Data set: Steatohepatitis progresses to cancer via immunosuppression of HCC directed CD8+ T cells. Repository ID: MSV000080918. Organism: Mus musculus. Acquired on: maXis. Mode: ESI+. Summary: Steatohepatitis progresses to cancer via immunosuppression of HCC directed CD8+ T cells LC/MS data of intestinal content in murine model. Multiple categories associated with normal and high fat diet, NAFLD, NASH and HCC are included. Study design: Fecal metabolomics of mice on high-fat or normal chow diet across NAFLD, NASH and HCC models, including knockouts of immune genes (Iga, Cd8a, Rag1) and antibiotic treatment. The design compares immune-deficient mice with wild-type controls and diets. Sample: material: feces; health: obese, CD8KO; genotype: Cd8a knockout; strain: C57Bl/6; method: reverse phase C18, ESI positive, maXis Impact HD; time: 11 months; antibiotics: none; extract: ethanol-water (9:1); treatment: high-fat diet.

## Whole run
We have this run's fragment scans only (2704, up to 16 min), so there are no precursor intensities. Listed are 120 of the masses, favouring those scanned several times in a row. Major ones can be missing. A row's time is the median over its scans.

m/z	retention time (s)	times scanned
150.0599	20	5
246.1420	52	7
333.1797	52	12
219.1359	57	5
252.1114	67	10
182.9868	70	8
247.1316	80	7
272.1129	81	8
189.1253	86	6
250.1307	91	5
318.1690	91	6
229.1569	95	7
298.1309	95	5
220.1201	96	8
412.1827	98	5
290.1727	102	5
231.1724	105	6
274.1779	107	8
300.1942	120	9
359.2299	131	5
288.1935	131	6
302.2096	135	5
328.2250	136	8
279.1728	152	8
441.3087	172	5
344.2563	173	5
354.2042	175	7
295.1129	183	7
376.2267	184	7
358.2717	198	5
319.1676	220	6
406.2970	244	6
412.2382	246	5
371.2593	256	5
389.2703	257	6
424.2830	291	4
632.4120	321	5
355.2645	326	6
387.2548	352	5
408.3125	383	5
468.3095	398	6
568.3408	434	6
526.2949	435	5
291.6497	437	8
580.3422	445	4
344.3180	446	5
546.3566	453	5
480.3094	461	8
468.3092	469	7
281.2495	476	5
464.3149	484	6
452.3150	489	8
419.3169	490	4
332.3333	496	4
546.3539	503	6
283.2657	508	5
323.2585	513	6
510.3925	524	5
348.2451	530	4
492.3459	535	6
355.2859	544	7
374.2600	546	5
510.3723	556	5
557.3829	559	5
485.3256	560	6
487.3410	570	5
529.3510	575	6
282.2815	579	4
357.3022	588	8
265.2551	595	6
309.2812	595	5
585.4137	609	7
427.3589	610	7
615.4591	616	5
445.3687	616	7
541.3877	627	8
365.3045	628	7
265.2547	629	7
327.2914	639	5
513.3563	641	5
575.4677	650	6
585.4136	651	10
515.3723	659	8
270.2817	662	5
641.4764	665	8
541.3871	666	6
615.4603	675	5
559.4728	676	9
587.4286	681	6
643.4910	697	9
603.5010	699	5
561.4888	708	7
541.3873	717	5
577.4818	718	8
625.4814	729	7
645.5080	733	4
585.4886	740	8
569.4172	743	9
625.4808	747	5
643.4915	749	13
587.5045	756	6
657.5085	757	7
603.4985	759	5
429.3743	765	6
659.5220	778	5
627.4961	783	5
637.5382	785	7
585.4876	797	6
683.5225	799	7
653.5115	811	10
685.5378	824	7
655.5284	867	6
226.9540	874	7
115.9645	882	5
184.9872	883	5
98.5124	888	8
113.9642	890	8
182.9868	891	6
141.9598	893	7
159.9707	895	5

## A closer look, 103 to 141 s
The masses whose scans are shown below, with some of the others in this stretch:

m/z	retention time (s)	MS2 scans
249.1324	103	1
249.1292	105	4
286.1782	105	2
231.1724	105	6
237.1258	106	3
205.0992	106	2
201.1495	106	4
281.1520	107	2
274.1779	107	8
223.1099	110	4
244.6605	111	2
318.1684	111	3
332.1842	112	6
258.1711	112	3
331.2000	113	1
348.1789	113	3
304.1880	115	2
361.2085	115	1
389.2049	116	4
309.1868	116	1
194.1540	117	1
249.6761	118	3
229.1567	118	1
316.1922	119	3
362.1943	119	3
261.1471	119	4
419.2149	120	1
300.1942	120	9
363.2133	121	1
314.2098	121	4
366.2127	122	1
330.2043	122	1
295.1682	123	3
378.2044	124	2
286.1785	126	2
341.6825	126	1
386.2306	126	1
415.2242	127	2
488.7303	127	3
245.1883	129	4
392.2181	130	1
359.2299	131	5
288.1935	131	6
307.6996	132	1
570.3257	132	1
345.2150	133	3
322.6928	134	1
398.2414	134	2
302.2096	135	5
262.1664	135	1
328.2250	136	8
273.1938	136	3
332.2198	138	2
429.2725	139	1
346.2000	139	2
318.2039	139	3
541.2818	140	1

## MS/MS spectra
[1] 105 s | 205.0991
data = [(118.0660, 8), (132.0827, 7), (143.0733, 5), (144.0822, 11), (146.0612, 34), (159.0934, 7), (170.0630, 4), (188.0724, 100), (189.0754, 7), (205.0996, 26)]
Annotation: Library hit: Tryptophan; C11H12N2O2; [M+H]+; c1cccc2c(CC(N)C(=O)O)c[nH]c12. Could also be O=C(O)CNCc1c[nH]c2ccccc12. (Indoles and derivatives).
Annotated peaks: 205.0996: precursor; 188.0724: C11H10NO2+ (loss of NH3); 159.0934: C10H11N2+ (loss of CH2O2); 146.0612: C9H8NO+ (loss of C2H5NO); 144.0822: C10H10N+ (loss of CH3NO2); 132.0827: C9H10N+ (loss of C2H3NO2); 118.0660: C8H8N+ (loss of C3H5NO2)

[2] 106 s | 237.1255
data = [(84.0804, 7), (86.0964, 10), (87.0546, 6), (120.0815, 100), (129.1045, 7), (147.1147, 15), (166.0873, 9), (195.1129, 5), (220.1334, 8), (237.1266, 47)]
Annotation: Ion C12H17N2O3+, likely [M+H]+ of C12H16N2O3; structure open. (p = 0.95). Class: Carboxylic acids and derivatives.
Annotated peaks: 237.1266: precursor; 195.1129: C10H15N2O2+ (loss of C2H2O); 166.0873: C9H12NO2+ (loss of C3H5NO); 120.0815: C8H10N+; 87.0546: C3H7N2O+; 86.0964: C5H12N+; 84.0804: C5H10N+

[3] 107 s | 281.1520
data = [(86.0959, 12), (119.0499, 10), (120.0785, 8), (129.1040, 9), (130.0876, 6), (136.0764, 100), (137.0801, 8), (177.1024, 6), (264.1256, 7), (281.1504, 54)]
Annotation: [M+H]+ of C14H20N2O4. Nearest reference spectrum Tyrosyl-Valine, c1(O)ccc(CC(N)C(=O)NC(C(=O)O)C(C)C)cc1; the fit is partial, so an isomer is as likely. Class: Organic acids and derivatives > Carboxylic acids and derivatives.
Annotated peaks: 281.1504: precursor; 264.1256: C14H18NO4+ (loss of NH3); 136.0764: C8H10NO+; 129.1040: C6H13N2O+; 119.0499: C8H7O+; 86.0959: C5H12N+

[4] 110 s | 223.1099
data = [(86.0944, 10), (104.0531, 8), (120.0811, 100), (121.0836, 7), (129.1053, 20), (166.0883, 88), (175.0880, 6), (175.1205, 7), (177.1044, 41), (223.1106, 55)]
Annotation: [M+H]+ of C11H14N2O3: Glycyl-phenylalanine, NCC(=O)NC(Cc1ccccc1)C(=O)O, or an isomer much like it. (p = 0.94). Class: Carboxylic acids and derivatives.
Annotated peaks: 223.1106: precursor; 177.1044: C10H13N2O+ (loss of CH2O2); 175.0880: C10H11N2O+ (loss of CH4O2); 166.0883: C9H12NO2+ (loss of C2H3NO); 120.0811: C8H10N+

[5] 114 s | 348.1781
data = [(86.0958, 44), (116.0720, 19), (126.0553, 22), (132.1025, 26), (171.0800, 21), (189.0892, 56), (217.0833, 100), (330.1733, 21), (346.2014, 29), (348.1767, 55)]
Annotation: Ion C14H26N3O7+, likely [M+H]+ of C14H25N3O7; structure open. (p = 0.97).
Annotated peaks: 348.1767: precursor; 217.0833: C8H13N2O5+; 189.0892: C7H13N2O4+; 132.1025: C6H14NO2+; 126.0553: C6H8NO2+; 116.0720: C5H10NO2+; 86.0958: C5H12N+

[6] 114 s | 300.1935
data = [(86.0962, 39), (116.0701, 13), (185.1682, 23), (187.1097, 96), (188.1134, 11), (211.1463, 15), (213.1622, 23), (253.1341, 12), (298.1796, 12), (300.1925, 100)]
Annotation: Ion C14H26N3O4+, likely [M+H]+ of C14H25N3O4; structure open. (p = 0.93).
Annotated peaks: 300.1925: precursor; 213.1622: C11H21N2O2+ (loss of C3H5NO2); 211.1463: C11H19N2O2+ (loss of C3H7NO2); 187.1097: C8H15N2O3+; 116.0701: C5H10NO2+; 86.0962: C5H12N+
Structure candidates for C14H25N3O4 [M+H]+, most likely first: Ile-Pro-Ala, CCC(C)C(N)C(=O)N1CCCC1C(=O)NC(C)C(=O)O: 0.14; Leu-Pro-Ala, CC(C)CC(N)C(=O)N1CCCC1C(=O)NC(C)C(=O)O: 0.10; other: 0.76

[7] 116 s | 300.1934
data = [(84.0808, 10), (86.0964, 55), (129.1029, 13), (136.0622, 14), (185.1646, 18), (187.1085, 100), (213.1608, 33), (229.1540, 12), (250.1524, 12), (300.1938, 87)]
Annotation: Ion C14H26N3O4+, likely [M+H]+ of C14H25N3O4; structure open. (p = 0.92).
Annotated peaks: 300.1938: precursor; 229.1540: C11H21N2O3+ (loss of C3H5NO); 213.1608: C11H21N2O2+ (loss of C3H5NO2); 187.1085: C8H15N2O3+; 185.1646: C10H21N2O+; 136.0622: C4H10NO4+; 129.1029: C6H13N2O+; 86.0964: C5H12N+; 84.0808: C5H10N+
Structure candidates for C14H25N3O4 [M+H]+, most likely first: Ile-Pro-Ala, CCC(C)C(N)C(=O)N1CCCC1C(=O)NC(C)C(=O)O: 0.14; Leu-Pro-Ala, CC(C)CC(N)C(=O)N1CCCC1C(=O)NC(C)C(=O)O: 0.10; other: 0.76

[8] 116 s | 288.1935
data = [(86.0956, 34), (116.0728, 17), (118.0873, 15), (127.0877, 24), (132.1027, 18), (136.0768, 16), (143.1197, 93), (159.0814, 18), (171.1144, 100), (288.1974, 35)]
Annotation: Ion C13H26N3O4+, likely [M+H]+ of C13H25N3O4; structure open. (p = 0.97).
Annotated peaks: 171.1144: C8H15N2O2+; 159.0814: C11H11O+; 143.1197: C7H15N2O+; 136.0768: C8H10NO+; 132.1027: C6H14NO2+; 127.0877: C6H11N2O+; 118.0873: C5H12NO2+; 86.0956: C5H12N+
Structure candidates for C13H25N3O4 [M+H]+, most likely first: Gly-Leu-Val, CC(C)CC(NC(=O)CN)C(=O)NC(C(=O)O)C(C)C: 0.06; Gly-Ile-Val, CCC(C)C(NC(=O)CN)C(=O)NC(C(=O)O)C(C)C: 0.04; other: 0.90

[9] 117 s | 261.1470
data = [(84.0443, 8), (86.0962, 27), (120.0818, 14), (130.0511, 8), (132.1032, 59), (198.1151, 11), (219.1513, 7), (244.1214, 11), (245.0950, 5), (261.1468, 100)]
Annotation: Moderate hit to gamma-Glutamylleucine, CC(C)CC(N=C(O)CCC(N)C(=O)O)C(=O)O; C11H20N2O5 as [M+H]+. The formula is firmer than the structure. Class: Carboxylic acids and derivatives.
Annotated peaks: 261.1468: precursor; 244.1214: C11H18NO5+ (loss of NH3); 198.1151: C10H16NO3+ (loss of CH5NO2); 132.1032: C6H14NO2+; 130.0511: C5H8NO3+; 86.0962: C5H12N+; 84.0443: C4H6NO+

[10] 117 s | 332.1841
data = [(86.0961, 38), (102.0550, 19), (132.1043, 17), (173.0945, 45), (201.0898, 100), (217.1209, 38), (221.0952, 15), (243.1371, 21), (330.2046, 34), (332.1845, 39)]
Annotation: Ion C14H26N3O6+, likely [M+H]+ of C14H25N3O6; structure open. (p = 0.97).
Annotated peaks: 332.1845: precursor; 243.1371: C11H19N2O4+ (loss of C3H7NO2); 221.0952: C11H13N2O3+; 217.1209: C9H17N2O4+; 201.0898: C8H13N2O4+; 173.0945: C7H13N2O3+; 102.0550: C4H8NO2+; 86.0961: C5H12N+
Structure candidates for C14H25N3O6 [M+H]+, most likely first: Glu-Ala-Leu, CC(C)CC(NC(=O)C(C)NC(=O)C(N)CCC(=O)O)C(=O)O: 0.07; Glu-Ala-Ile, CCC(C)C(NC(=O)C(C)NC(=O)C(N)CCC(=O)O)C(=O)O: 0.04; other: 0.89

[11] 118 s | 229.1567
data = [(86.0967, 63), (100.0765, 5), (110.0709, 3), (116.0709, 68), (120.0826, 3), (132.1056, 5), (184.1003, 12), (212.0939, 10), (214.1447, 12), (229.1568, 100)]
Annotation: Ion C11H21N2O3+, likely [M+H]+ of C11H20N2O3; structure open. (p = 0.97). Class: Carboxylic acids and derivatives.
Annotated peaks: 229.1568: precursor; 120.0826: C8H10N+; 116.0709: C5H10NO2+; 100.0765: C5H10NO+; 86.0967: C5H12N+
Structure candidates for C11H20N2O3 [M+H]+, most likely first: H-Ile-Pro-OH, CCC(C)C(N)C(=O)N1CCCC1C(=O)O: 0.06; Leucylproline, CC(C)CC(N)C(=O)N1CCCC1C(=O)O: 0.04; other: 0.90

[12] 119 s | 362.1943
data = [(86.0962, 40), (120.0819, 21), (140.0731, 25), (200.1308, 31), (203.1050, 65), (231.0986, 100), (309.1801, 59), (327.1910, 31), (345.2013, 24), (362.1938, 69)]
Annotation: Ion C15H28N3O7+, likely [M+H]+ of C15H27N3O7; structure open. (p = 0.92).
Annotated peaks: 362.1938: precursor; 231.0986: C9H15N2O5+; 203.1050: C8H15N2O4+; 200.1308: C10H18NO3+; 120.0819: C8H10N+; 86.0962: C5H12N+

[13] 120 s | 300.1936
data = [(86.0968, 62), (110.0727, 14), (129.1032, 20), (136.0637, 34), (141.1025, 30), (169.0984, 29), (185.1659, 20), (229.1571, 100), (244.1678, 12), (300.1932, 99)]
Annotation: Ion C14H26N3O4+, likely [M+H]+ of C14H25N3O4; structure open. (p = 0.96).
Annotated peaks: 300.1932: precursor; 244.1678: C11H22N3O3+ (loss of C3H4O); 229.1571: C11H21N2O3+ (loss of C3H5NO); 185.1659: C10H21N2O+; 169.0984: C8H13N2O2+; 141.1025: C7H13N2O+; 129.1032: C6H13N2O+; 110.0727: C5H8N3+; 86.0968: C5H12N+
Structure candidates for C14H25N3O4 [M+H]+, most likely first: Ala-Pro-Ile, CCC(C)C(NC(=O)C1CCCN1C(=O)C(C)N)C(=O)O: 0.14; Ala-Pro-Leu, CC(C)CC(NC(=O)C1CCCN1C(=O)C(C)N)C(=O)O: 0.07; other: 0.79

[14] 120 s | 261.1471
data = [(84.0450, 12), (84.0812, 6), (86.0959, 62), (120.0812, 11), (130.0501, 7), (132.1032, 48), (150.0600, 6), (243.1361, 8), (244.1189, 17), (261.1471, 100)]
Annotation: Ion C11H21N2O5+, likely [M+H]+ of C11H20N2O5; structure open. (p = 0.96). Class: Carboxylic acids and derivatives.
Annotated peaks: 261.1471: precursor; 244.1189: C11H18NO5+ (loss of NH3); 243.1361: C11H19N2O4+ (loss of H2O); 132.1032: C6H14NO2+; 130.0501: C5H8NO3+; 120.0812: C8H10N+; 86.0959: C5H12N+; 84.0812: C5H10N+; 84.0450: C4H6NO+
Structure candidates for C11H20N2O5 [M+H]+, most likely first: gamma-Glutamylleucine, CC(C)CC(NC(=O)CCC(N)C(=O)O)C(=O)O: 0.19; gamma-Glu-Ile, CCC(C)C(NC(=O)CCC(N)C(=O)O)C(=O)O: 0.07; other: 0.74

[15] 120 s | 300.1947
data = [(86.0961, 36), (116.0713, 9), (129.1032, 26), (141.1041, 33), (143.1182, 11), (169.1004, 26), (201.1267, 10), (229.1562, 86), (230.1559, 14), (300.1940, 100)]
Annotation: Ion C14H26N3O4+, likely [M+H]+ of C14H25N3O4; structure open. (p = 0.96).
Annotated peaks: 300.1940: precursor; 229.1562: C11H21N2O3+ (loss of C3H5NO); 143.1182: C7H15N2O+; 141.1041: C7H13N2O+; 129.1032: C6H13N2O+; 116.0713: C5H10NO2+; 86.0961: C5H12N+
Structure candidates for C14H25N3O4 [M+H]+, most likely first: Ala-Pro-Ile, CCC(C)C(NC(=O)C1CCCN1C(=O)C(C)N)C(=O)O: 0.14; Ala-Pro-Leu, CC(C)CC(NC(=O)C1CCCN1C(=O)C(C)N)C(=O)O: 0.07; other: 0.79

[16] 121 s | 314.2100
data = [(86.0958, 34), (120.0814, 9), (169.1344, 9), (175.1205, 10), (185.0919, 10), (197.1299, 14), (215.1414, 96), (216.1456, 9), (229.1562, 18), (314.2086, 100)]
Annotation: Ion C15H28N3O4+, likely [M+H]+ of C15H27N3O4; structure open. (p = 0.91).
Annotated peaks: 314.2086: precursor; 229.1562: C11H21N2O3+ (loss of C4H7NO); 215.1414: C10H19N2O3+ (loss of C5H9NO); 197.1299: C10H17N2O2+; 185.0919: C8H13N2O3+; 169.1344: C9H17N2O+; 120.0814: C8H10N+; 86.0958: C5H12N+

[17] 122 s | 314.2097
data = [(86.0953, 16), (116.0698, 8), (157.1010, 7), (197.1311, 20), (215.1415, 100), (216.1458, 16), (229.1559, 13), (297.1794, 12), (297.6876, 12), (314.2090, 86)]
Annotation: Ion C15H28N3O4+, likely [M+H]+ of C15H27N3O4; structure open. (p = 0.91).
Annotated peaks: 314.2090: precursor; 229.1559: C11H21N2O3+ (loss of C4H7NO); 215.1415: C10H19N2O3+ (loss of C5H9NO); 197.1311: C10H17N2O2+; 157.1010: C12H13+

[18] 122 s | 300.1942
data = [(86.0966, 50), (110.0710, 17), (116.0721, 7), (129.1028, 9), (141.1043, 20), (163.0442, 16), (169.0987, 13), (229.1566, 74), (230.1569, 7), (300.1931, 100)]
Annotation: Ion C14H26N3O4+, likely [M+H]+ of C14H25N3O4; structure open. (p = 0.94).
Annotated peaks: 300.1931: precursor; 229.1566: C11H21N2O3+ (loss of C3H5NO); 169.0987: C8H13N2O2+; 141.1043: C7H13N2O+; 129.1028: C6H13N2O+; 116.0721: C5H10NO2+; 110.0710: C5H8N3+; 86.0966: C5H12N+
Structure candidates for C14H25N3O4 [M+H]+, most likely first: Ala-Pro-Ile, CCC(C)C(NC(=O)C1CCCN1C(=O)C(C)N)C(=O)O: 0.14; Ala-Pro-Leu, CC(C)CC(NC(=O)C1CCCN1C(=O)C(C)N)C(=O)O: 0.07; other: 0.79

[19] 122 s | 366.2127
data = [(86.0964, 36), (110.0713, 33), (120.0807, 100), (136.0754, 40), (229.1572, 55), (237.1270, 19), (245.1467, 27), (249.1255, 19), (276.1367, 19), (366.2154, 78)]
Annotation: Ion C17H28N5O4+, likely [M+H]+ of C17H27N5O4; structure open. A better scan would help confirm this. (p = 0.83).
Annotated peaks: 366.2154: precursor; 276.1367: C14H18N3O3+ (loss of C3H10N2O); 249.1255: C13H17N2O3+; 229.1572: C11H21N2O3+; 136.0754: C8H10NO+; 120.0807: C8H10N+; 110.0713: C5H8N3+; 86.0964: C5H12N+
Structure candidates for C17H27N5O4 [M+H]+, most likely first: CCC(C)C(NC(=O)C1CCCN1C(=O)C(N)Cc1cnc[nH]1)C(=O)O: 0.06; CC(C)CC(NC(=O)C1CCCN1C(=O)C(N)Cc1cnc[nH]1)C(=O)O: 0.04; other: 0.90

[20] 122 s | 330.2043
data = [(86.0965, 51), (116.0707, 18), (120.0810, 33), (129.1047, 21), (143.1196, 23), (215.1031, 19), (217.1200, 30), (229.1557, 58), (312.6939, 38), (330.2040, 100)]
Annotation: Best ion formula, uncertain: C15H28N3O5+. (p = 0.59).
Annotated peaks: 330.2040: precursor; 229.1557: C11H21N2O3+; 217.1200: C9H17N2O4+; 215.1031: C9H15N2O4+; 143.1196: C7H15N2O+; 120.0810: C8H10N+; 116.0707: C5H10NO2+; 86.0965: C5H12N+

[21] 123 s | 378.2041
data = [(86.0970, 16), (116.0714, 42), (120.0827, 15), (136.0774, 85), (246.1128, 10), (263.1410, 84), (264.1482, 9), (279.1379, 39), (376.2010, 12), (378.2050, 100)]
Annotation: [M+H]+ of C19H27N3O5; a weak lead is Val-Tyr-Pro, CC(C)C(N)C(=O)NC(Cc1ccc(O)cc1)C(=O)N1CCCC1C(=O)O or something close to it. (p = 0.50). Class: Carboxylic acids and derivatives.
Annotated peaks: 378.2050: precursor; 263.1410: C14H19N2O3+; 246.1128: C14H16NO3+; 136.0774: C8H10NO+; 120.0827: C8H10N+; 116.0714: C5H10NO2+; 86.0970: C5H12N+
Structure candidates for C19H27N3O5 [M+H]+, most likely first: Val-Tyr-Pro, CC(C)C(N)C(=O)NC(Cc1ccc(O)cc1)C(=O)N1CCCC1C(=O)O: 0.13; Tyr-Val-Pro, CC(C)C(NC(=O)C(N)Cc1ccc(O)cc1)C(=O)N1CCCC1C(=O)O: 0.04; other: 0.83

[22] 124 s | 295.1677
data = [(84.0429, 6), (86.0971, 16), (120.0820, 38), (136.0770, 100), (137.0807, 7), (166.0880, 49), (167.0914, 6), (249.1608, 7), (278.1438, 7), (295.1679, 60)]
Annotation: Level 3: C15H22N2O4 | [M+H]+ | H-Tyr-Leu-OH or isomer | c1cc(O)ccc1CC(N)C(=O)NC(CC(C)C)C(=O)O. Belongs to Organic acids and derivatives / Carboxylic acids and derivatives.
Annotated peaks: 295.1679: precursor; 249.1608: C14H21N2O2+ (loss of CH2O2); 166.0880: C9H12NO2+; 136.0770: C8H10NO+; 120.0820: C8H10N+; 86.0971: C5H12N+

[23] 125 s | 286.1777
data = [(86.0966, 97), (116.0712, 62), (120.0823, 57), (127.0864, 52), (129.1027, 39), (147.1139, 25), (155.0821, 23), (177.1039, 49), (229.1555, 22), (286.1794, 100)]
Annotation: Ion C13H24N3O4+, likely [M+H]+ of C13H23N3O4; structure open. (p = 0.97).
Annotated peaks: 286.1794: precursor; 229.1555: C11H21N2O3+ (loss of C2H3NO); 177.1039: C10H13N2O+; 155.0821: C7H11N2O2+; 147.1139: C6H15N2O2+; 129.1027: C6H13N2O+; 127.0864: C6H11N2O+; 120.0823: C8H10N+; 116.0712: C5H10NO2+; 86.0966: C5H12N+

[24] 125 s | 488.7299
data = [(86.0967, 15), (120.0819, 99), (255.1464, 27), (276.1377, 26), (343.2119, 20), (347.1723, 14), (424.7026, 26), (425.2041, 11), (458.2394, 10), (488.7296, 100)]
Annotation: Low-mass fragments fit 120.0819 C8H10N+, 86.0967 C5H12N+.

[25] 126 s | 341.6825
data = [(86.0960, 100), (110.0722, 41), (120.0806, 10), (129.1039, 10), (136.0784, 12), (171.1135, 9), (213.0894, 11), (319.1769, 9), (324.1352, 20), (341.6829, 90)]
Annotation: Low-mass fragments fit 129.1039 C6H13N2O+, 86.0960 C5H12N+.

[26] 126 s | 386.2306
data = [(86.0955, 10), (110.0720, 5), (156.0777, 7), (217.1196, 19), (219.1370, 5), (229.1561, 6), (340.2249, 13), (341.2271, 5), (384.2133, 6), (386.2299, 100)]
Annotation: Best ion formula, uncertain: C18H32N3O6+. A better scan would help confirm this. (p = 0.81).
Annotated peaks: 386.2299: precursor; 340.2249: C17H30N3O4+ (loss of CH2O2); 229.1561: C11H21N2O3+; 217.1196: C9H17N2O4+; 156.0777: C6H10N3O2+; 110.0720: C5H8N3+; 86.0955: C5H12N+

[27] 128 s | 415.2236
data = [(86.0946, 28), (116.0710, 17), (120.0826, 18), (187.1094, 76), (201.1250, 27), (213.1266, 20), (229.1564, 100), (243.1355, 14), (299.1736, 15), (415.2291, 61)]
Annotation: Low-mass fragments fit 120.0826 C8H10N+, 116.0710 C5H10NO2+.

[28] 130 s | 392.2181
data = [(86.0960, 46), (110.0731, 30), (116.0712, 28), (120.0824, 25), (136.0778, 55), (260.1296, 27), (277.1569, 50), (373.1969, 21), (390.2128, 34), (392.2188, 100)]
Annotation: Ion C20H30N3O5+, likely [M+H]+ of C20H29N3O5; structure open. (p = 0.91). Class: Carboxylic acids and derivatives. A better scan would help confirm this.
Annotated peaks: 392.2188: precursor; 277.1569: C15H21N2O3+; 260.1296: C15H18NO3+; 136.0778: C8H10NO+; 120.0824: C8H10N+; 116.0712: C5H10NO2+; 86.0960: C5H12N+

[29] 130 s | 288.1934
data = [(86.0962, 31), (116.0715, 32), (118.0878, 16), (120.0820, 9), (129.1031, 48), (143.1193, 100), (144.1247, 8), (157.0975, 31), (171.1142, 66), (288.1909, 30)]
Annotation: Ion C13H26N3O4+, likely [M+H]+ of C13H25N3O4; structure open. (p = 0.97).
Annotated peaks: 288.1909: precursor; 171.1142: C8H15N2O2+; 157.0975: C7H13N2O2+; 143.1193: C7H15N2O+; 129.1031: C6H13N2O+; 120.0820: C8H10N+; 118.0878: C5H12NO2+; 116.0715: C5H10NO2+; 86.0962: C5H12N+
Structure candidates for C13H25N3O4 [M+H]+, most likely first: Gly-Ile-Val, CCC(C)C(NC(=O)CN)C(=O)NC(C(=O)O)C(C)C: 0.17; Gly-Leu-Val, CC(C)CC(NC(=O)CN)C(=O)NC(C(=O)O)C(C)C: 0.09; Gly-Val-Ile, CCC(C)C(NC(=O)C(NC(=O)CN)C(C)C)C(=O)O: 0.03; other: 0.71

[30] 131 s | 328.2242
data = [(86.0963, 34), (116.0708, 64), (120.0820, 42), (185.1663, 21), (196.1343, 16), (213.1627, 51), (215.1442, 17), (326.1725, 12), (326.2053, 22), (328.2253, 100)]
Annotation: [M+H]+ of C16H29N3O4; a weak lead is Ile-Val-Pro, CCC(C)C(N)C(=O)NC(C(=O)N1CCCC1C(=O)O)C(C)C or something close to it. (p = 0.50).
Annotated peaks: 328.2253: precursor; 215.1442: C15H19O+; 213.1627: C11H21N2O2+; 196.1343: C11H18NO2+; 185.1663: C10H21N2O+; 120.0820: C8H10N+; 116.0708: C5H10NO2+; 86.0963: C5H12N+
Structure candidates for C16H29N3O4 [M+H]+, most likely first: Leu-Val-Pro, CC(C)CC(N)C(=O)NC(C(=O)N1CCCC1C(=O)O)C(C)C: 0.06; Ile-Val-Pro, CCC(C)C(N)C(=O)NC(C(=O)N1CCCC1C(=O)O)C(C)C: 0.06; other: 0.88

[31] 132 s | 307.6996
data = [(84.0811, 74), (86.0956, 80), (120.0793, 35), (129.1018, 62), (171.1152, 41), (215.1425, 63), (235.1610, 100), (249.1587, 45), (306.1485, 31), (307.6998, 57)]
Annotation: Low-mass fragments fit 86.0956 C5H12N+, 84.0811 C5H10N+.

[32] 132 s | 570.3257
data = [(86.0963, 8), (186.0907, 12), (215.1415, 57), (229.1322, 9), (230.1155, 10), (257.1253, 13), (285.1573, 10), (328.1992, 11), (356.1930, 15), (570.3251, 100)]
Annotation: Ion C25H44N7O8+, likely [M+H]+ of C25H43N7O8; structure open. (p = 0.72).
Annotated peaks: 570.3251: precursor; 215.1415: C10H19N2O3+; 86.0963: C5H12N+

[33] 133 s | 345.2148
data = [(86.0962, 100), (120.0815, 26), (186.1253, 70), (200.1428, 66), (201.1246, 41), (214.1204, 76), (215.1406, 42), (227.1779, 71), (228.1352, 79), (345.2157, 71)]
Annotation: Ion C15H29N4O5+, likely [M+H]+ of C15H28N4O5; structure open. (p = 0.96).
Annotated peaks: 345.2157: precursor; 228.1352: C10H18N3O3+; 227.1779: C12H23N2O2+; 215.1406: C10H19N2O3+; 214.1204: C9H16N3O3+; 201.1246: C9H17N2O3+; 200.1428: C14H18N+; 186.1253: C8H16N3O2+; 120.0815: C8H10N+; 86.0962: C5H12N+

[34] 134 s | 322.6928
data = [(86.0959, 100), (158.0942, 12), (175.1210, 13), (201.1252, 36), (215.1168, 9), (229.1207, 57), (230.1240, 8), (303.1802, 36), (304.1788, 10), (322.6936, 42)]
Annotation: Low-mass fragments fit 86.0959 C5H12N+.

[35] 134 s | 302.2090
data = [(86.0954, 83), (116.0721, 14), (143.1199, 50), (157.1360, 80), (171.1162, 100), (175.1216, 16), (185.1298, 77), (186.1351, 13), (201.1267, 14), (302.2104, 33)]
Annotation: Ion C14H28N3O4+, likely [M+H]+ of C14H27N3O4; structure open.

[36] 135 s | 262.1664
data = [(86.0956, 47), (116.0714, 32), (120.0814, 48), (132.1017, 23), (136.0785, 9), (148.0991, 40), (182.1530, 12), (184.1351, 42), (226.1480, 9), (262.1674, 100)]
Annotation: Ion C12H24NO5+, likely [M+H]+ of C12H23NO5; structure open. (p = 0.95).
Annotated peaks: 262.1674: precursor; 184.1351: C10H18NO2+ (loss of C2H6O3); 132.1017: C6H14NO2+; 120.0814: C8H10N+; 116.0714: C5H10NO2+; 86.0956: C5H12N+

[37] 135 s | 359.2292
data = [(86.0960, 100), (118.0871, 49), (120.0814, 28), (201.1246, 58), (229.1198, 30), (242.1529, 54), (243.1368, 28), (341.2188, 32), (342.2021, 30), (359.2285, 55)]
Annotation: Ion C16H31N4O5+, likely [M+H]+ of C16H30N4O5; structure open. (p = 0.79).
Annotated peaks: 359.2285: precursor; 342.2021: C16H28N3O5+ (loss of NH3); 341.2188: C16H29N4O4+ (loss of H2O); 243.1368: C11H19N2O4+; 229.1198: C10H17N2O4+; 201.1246: C9H17N2O3+; 120.0814: C8H10N+; 118.0871: C5H12NO2+; 86.0960: C5H12N+

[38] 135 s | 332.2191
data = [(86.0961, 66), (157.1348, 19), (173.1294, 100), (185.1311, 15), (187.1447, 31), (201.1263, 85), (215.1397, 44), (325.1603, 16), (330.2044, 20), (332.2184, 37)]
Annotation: Best ion formula, uncertain: C15H30N3O5+. (p = 0.64).
Annotated peaks: 332.2184: precursor; 215.1397: C10H19N2O3+; 187.1447: C9H19N2O2+; 173.1294: C8H17N2O2+; 157.1348: C8H17N2O+; 86.0961: C5H12N+
Structure candidates for C15H29N3O5 [M+H]+, most likely first: Ser-Ile-Ile, CCC(C)C(NC(=O)C(NC(=O)C(N)CO)C(C)CC)C(=O)O: 0.21; Ser-Leu-Leu, CC(C)CC(NC(=O)C(CC(C)C)NC(=O)C(N)CO)C(=O)O: 0.15; Ser-Leu-Ile, CCC(C)C(NC(=O)C(CC(C)C)NC(=O)C(N)CO)C(=O)O: 0.07; Ser-Ile-Leu, CCC(C)C(NC(=O)C(N)CO)C(=O)NC(CC(C)C)C(=O)O: 0.07; Thr-Val-Leu, CC(C)CC(NC(=O)C(NC(=O)C(N)C(C)O)C(C)C)C(=O)O: 0.04; other: 0.46

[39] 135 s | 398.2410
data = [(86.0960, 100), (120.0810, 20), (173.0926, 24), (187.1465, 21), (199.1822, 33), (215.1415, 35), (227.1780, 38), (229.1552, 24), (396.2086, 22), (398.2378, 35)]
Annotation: Low-mass fragments fit 86.0960 C5H12N+.

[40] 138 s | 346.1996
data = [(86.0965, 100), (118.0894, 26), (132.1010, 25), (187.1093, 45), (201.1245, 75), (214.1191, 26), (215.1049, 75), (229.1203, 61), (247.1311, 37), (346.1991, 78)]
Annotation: Ion C15H28N3O6+, likely [M+H]+ of C15H27N3O6; structure open. (p = 0.97).
Annotated peaks: 346.1991: precursor; 247.1311: C10H19N2O5+ (loss of C5H9NO); 229.1203: C10H17N2O4+; 215.1049: C9H15N2O4+; 214.1191: C9H16N3O3+; 201.1245: C9H17N2O3+; 187.1093: C8H15N2O3+; 86.0965: C5H12N+

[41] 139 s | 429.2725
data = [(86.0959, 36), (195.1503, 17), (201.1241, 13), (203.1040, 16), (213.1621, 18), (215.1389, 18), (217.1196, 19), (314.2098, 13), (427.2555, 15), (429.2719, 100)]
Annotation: Ion formula C20H37N4O6+; adduct and structure open. (p = 0.95).
Annotated peaks: 429.2719: precursor; 314.2098: C15H28N3O4+; 217.1196: C9H17N2O4+; 215.1389: C10H19N2O3+; 213.1621: C11H21N2O2+; 203.1040: C8H15N2O4+; 201.1241: C9H17N2O3+; 195.1503: C11H19N2O+; 86.0959: C5H12N+

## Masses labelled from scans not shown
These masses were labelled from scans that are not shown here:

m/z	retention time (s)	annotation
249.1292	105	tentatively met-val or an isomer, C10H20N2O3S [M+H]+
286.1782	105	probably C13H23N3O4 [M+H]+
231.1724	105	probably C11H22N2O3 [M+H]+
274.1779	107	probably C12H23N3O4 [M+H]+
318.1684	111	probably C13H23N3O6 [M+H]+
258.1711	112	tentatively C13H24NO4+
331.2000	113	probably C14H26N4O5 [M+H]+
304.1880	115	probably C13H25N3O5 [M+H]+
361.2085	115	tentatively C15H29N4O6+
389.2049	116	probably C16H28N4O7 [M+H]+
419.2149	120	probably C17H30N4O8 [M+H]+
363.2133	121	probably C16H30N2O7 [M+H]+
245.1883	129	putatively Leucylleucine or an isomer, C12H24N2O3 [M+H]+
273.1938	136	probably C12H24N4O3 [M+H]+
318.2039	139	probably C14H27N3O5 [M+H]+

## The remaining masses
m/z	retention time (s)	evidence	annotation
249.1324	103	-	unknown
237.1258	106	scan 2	probably C12H16N2O3 [M+H]+
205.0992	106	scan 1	putatively Tryptophan or an isomer, C11H12N2O2 [M+H]+
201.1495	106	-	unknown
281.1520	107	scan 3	tentatively Tyrosyl-Valine or an isomer, C14H20N2O4 [M+H]+
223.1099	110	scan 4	Glycyl-phenylalanine or an isomer, C11H14N2O3 [M+H]+
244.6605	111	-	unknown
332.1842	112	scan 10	probably C14H25N3O6 [M+H]+
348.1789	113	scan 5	probably C14H25N3O7 [M+H]+
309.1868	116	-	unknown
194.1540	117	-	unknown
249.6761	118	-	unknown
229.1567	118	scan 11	probably C11H20N2O3 [M+H]+
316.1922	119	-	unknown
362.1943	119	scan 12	probably C15H27N3O7 [M+H]+
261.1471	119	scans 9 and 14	tentatively gamma-Glutamylleucine or an isomer, C11H20N2O5 [M+H]+
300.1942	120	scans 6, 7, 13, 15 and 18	probably C14H25N3O4 [M+H]+
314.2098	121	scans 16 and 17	probably C15H27N3O4 [M+H]+
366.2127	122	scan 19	probably C17H27N5O4 [M+H]+
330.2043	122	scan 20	tentatively C15H28N3O5+
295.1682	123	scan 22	tentatively H-Tyr-Leu-OH or an isomer, C15H22N2O4 [M+H]+
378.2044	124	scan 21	tentatively Val-Tyr-Pro or an isomer, C19H27N3O5 [M+H]+
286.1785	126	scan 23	probably C13H23N3O4 [M+H]+
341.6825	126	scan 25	unknown
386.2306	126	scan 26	tentatively C18H32N3O6+
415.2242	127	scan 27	unknown
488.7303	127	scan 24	unknown
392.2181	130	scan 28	probably C20H29N3O5 [M+H]+
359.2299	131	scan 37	probably C16H30N4O5 [M+H]+
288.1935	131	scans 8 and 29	probably C13H25N3O4 [M+H]+
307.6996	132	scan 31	unknown
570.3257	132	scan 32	probably C25H43N7O8 [M+H]+
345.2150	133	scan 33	probably C15H28N4O5 [M+H]+
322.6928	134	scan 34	unknown
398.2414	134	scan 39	unknown
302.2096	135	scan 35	probably C14H27N3O4 [M+H]+
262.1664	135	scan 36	probably C12H23NO5 [M+H]+
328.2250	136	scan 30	tentatively Ile-Val-Pro or an isomer, C16H29N3O4 [M+H]+
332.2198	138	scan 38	tentatively C15H30N3O5+
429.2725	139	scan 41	C20H37N4O6+
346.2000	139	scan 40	probably C15H27N3O6 [M+H]+
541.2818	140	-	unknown